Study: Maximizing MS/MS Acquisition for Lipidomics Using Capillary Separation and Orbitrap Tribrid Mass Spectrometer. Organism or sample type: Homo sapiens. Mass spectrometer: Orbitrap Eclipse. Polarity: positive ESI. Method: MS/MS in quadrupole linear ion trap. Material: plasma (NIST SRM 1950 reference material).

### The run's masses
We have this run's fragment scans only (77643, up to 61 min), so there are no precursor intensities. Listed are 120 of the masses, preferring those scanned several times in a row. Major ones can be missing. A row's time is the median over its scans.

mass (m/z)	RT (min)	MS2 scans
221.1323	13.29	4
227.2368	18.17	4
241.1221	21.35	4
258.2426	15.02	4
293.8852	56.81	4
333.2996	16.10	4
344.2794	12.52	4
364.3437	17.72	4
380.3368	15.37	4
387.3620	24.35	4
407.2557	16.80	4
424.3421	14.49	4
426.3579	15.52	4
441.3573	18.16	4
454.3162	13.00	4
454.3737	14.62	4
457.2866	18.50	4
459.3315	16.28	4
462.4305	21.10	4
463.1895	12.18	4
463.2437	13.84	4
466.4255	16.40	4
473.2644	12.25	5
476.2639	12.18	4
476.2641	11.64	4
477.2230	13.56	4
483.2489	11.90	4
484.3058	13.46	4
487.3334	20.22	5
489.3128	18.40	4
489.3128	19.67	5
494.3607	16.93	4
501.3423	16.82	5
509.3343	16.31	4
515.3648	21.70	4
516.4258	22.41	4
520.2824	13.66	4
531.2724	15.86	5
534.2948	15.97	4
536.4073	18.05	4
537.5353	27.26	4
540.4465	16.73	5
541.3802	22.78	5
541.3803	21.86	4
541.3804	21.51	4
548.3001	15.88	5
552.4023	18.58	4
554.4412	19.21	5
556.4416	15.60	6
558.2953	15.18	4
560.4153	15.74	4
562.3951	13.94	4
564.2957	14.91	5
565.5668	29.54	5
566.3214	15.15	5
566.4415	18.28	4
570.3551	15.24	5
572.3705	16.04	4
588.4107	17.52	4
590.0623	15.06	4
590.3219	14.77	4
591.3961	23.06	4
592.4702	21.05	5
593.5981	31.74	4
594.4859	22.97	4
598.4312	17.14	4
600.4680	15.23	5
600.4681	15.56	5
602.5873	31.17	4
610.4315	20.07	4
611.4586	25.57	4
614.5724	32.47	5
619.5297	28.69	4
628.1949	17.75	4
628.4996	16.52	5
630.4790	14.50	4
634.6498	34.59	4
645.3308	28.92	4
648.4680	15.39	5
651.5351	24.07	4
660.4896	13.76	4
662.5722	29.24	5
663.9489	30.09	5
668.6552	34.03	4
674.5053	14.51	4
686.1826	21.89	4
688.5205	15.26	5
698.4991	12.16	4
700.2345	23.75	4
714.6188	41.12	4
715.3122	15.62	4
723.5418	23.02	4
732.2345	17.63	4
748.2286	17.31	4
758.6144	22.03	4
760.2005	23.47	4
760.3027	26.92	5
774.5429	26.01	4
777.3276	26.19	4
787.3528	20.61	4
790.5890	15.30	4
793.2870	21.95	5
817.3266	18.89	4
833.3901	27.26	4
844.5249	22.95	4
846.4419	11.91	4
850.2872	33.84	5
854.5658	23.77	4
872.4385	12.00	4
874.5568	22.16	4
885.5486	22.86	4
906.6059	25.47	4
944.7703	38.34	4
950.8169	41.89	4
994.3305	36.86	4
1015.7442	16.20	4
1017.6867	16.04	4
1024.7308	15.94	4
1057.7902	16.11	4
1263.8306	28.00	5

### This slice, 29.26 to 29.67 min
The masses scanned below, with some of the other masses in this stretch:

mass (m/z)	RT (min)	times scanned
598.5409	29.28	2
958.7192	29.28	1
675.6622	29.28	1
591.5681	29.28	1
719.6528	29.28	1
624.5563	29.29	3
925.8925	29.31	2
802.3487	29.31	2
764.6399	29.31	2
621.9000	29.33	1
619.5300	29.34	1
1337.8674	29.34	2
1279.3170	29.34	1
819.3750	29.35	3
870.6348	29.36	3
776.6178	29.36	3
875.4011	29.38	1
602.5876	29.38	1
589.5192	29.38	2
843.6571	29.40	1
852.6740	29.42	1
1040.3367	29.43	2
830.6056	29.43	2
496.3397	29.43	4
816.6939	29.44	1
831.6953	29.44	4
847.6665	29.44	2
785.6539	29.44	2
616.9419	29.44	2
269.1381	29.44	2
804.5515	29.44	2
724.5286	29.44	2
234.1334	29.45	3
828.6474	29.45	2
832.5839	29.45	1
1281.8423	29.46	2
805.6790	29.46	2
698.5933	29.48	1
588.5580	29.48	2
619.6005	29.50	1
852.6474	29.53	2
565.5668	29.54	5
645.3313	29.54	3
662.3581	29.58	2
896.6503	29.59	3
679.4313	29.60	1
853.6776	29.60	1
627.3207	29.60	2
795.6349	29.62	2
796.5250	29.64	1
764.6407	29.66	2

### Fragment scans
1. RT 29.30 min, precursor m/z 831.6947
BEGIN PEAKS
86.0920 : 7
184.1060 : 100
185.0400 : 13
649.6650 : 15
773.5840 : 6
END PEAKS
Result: Best ion formula, uncertain: C47H96N2O7P+. Much of the strong signal is not assigned to this ion.

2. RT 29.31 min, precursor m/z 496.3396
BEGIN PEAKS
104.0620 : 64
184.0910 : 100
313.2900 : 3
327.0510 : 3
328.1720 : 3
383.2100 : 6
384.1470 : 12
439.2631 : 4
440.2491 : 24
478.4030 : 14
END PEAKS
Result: Composition C24H51NO7P+; not identified further. This scan alone may not settle the call. Much of the strong signal is not assigned to this ion.

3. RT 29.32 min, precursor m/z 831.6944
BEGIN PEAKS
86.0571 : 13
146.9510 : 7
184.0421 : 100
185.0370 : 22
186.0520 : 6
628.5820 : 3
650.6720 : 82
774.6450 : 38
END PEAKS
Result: Best ion formula, uncertain: C47H96N2O7P+. This ion alone may not settle the call.

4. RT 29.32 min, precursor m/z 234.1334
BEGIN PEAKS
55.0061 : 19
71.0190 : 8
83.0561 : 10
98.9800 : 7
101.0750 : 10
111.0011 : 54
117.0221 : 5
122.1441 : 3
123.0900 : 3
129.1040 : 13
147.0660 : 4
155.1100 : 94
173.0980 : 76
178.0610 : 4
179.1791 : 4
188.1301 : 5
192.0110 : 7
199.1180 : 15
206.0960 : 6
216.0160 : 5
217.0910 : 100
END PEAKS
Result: Best ion formula, uncertain: C10H20NO5+. Much of the strong signal is not assigned to this ion.

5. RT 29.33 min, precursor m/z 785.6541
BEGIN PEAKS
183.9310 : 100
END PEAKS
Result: Best ion formula, uncertain: C45H90N2O6P+. Much of the strong signal is not assigned to this ion.

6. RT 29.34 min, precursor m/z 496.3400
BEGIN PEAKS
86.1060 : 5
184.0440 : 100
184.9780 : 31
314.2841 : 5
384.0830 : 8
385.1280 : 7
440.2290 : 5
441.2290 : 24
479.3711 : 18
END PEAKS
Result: Composition C24H51NO7P+; not identified further. This scan alone may not settle the call.

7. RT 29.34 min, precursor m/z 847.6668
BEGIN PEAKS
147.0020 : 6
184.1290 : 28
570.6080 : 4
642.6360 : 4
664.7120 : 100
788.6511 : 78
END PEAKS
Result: Composition C48H93N2NaO6P+; not identified further. This ion alone may not settle the call.

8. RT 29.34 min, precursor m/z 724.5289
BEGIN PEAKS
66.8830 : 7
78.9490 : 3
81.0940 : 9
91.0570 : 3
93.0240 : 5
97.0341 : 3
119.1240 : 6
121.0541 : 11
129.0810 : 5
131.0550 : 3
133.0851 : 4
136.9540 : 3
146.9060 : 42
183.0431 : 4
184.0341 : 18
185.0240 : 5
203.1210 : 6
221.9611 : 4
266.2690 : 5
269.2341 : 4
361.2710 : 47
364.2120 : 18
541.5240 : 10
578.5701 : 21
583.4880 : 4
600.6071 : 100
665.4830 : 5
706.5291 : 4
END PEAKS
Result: Best ion formula, uncertain: C41H75NO7P+. Much of the strong signal is not assigned to this ion.

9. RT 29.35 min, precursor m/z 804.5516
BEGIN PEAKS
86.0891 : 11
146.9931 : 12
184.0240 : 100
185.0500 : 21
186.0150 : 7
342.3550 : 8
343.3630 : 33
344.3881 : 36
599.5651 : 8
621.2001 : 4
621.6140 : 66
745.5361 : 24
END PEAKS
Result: Composition C46H79NO8P+; not identified further. This scan alone may not settle the call.

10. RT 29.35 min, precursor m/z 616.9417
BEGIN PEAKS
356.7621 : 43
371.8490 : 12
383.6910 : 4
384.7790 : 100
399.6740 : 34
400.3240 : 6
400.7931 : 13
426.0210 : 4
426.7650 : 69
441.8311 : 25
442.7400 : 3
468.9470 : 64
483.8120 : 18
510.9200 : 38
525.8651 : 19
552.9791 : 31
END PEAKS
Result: Reads as inorganic or metal-containing ion.

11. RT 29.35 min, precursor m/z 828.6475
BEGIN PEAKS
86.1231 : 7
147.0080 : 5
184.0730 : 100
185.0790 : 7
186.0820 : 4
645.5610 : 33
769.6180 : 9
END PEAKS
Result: Best ion formula, uncertain: C47H91NO8P+. Likely class: Glycerophospholipids.
Fragment ions: 184.0730 = C5H15NO4P+ | 645.5610 = C45H73O2+

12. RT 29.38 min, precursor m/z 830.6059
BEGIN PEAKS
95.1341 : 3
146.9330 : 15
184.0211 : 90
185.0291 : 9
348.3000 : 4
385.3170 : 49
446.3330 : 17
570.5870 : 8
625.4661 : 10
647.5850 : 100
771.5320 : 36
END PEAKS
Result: Composition C49H85NO7P+; not identified further. Likely class: Glycerophospholipids. This scan alone may not settle the call.
Fragment ions: 771.5320 = C46H76O7P+ (C3H9N lost)

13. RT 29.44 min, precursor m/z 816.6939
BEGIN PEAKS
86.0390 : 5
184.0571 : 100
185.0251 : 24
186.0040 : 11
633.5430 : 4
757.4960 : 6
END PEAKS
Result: Best ion formula, uncertain: C46H95N3O6P+. This ion alone may not settle the call.

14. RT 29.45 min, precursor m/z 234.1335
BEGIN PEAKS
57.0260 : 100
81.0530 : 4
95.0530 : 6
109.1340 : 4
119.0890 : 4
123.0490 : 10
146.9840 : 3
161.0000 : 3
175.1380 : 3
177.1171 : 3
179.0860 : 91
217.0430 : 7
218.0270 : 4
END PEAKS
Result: Best ion formula, uncertain: C10H20NO5+. Much of the strong signal is not assigned to this ion.

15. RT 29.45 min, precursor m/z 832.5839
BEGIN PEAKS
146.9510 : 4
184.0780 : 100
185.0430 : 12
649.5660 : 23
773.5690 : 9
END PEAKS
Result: Best ion formula, uncertain: C48H83NO8P+. Much of the strong signal is not assigned to this ion.

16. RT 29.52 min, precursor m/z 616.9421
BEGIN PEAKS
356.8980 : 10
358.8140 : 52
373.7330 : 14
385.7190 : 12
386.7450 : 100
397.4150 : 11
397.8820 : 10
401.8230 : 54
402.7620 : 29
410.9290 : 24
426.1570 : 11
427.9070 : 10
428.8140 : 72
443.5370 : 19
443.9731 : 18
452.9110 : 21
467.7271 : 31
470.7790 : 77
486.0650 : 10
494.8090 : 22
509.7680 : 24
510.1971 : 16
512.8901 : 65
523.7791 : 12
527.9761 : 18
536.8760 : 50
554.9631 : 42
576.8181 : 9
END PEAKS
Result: Reads as inorganic or metal-containing ion.

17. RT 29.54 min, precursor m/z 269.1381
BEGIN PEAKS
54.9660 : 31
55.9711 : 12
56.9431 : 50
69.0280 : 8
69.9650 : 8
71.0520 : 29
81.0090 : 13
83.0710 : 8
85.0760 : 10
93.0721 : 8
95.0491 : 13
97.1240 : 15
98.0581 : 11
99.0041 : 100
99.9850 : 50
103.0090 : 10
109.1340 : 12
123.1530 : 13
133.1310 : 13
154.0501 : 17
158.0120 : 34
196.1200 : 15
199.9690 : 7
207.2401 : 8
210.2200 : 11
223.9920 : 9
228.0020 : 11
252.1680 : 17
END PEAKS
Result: No formula scored well. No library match.

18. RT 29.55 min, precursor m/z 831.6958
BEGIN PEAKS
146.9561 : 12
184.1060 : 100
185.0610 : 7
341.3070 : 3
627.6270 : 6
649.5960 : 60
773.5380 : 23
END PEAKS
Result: Best ion formula, uncertain: C47H96N2O7P+. Much of the strong signal is not assigned to this ion.

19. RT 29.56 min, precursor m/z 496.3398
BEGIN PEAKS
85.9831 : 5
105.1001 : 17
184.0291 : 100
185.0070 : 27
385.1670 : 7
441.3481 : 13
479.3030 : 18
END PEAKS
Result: Composition C24H51NO7P+; not identified further. This scan alone may not settle the call.

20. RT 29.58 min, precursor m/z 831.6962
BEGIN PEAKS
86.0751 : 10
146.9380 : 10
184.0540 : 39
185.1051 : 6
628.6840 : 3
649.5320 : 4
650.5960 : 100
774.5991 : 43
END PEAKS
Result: Tentatively the lipid SM 42:1;O3 (C47H95N2O7P, [M+H]+). This ion alone may not settle the call.
Fragment ions: 185.1051 = C5H18N2O3P+

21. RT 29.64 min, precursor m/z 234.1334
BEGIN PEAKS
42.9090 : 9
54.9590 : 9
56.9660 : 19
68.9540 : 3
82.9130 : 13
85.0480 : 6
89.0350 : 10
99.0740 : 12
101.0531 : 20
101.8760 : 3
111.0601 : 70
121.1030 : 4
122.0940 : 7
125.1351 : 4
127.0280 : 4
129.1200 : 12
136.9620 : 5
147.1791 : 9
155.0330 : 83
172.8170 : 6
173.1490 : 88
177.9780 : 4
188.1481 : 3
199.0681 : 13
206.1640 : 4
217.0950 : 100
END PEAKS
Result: Best ion formula, uncertain: C10H20NO5+. This scan alone may not settle the call. Much of the strong signal is not assigned to this ion.

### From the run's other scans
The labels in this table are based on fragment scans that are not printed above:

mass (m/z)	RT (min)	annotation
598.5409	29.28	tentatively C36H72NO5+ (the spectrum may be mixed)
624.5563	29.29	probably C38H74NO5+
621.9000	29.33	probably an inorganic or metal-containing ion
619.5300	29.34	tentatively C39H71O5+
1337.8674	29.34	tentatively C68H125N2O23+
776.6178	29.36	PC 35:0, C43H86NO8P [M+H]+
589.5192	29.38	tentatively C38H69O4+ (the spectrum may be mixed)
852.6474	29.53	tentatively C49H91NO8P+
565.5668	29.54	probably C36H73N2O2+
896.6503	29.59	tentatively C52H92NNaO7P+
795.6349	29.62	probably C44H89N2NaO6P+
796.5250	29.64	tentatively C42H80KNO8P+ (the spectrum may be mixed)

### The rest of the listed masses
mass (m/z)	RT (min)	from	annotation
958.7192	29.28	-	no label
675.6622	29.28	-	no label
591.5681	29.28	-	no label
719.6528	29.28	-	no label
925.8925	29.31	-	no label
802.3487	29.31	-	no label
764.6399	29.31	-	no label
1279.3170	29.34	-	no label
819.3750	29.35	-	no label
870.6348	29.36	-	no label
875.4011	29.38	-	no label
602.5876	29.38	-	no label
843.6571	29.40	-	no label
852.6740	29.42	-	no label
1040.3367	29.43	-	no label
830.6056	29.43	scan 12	probably C49H85NO7P+
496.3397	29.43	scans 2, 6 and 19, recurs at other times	probably C24H51NO7P+ (the spectrum may be mixed) (perhaps background, or a peak's tail)
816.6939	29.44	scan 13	tentatively C46H95N3O6P+
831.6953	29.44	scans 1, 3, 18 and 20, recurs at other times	tentatively SM 42:1;O3, C47H95N2O7P [M+H]+ (perhaps background, or a peak's tail)
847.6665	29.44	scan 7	probably C48H93N2NaO6P+
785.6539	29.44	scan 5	tentatively C45H90N2O6P+ (the spectrum may be mixed)
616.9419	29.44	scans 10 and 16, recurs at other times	probably an inorganic or metal-containing ion (perhaps background, or a peak's tail)
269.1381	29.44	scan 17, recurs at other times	no label (perhaps background, or a peak's tail)
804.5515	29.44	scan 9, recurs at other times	probably C46H79NO8P+ (perhaps background, or a peak's tail)
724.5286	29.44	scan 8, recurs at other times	tentatively C41H75NO7P+ (the spectrum may be mixed) (perhaps background, or a peak's tail)
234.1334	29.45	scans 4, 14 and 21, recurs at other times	tentatively C10H20NO5+ (the spectrum may be mixed) (perhaps background, or a peak's tail)
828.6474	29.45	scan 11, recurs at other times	tentatively C47H91NO8P+ (perhaps background, or a peak's tail)
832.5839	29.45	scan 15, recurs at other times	tentatively C48H83NO8P+ (the spectrum may be mixed) (perhaps background, or a peak's tail)
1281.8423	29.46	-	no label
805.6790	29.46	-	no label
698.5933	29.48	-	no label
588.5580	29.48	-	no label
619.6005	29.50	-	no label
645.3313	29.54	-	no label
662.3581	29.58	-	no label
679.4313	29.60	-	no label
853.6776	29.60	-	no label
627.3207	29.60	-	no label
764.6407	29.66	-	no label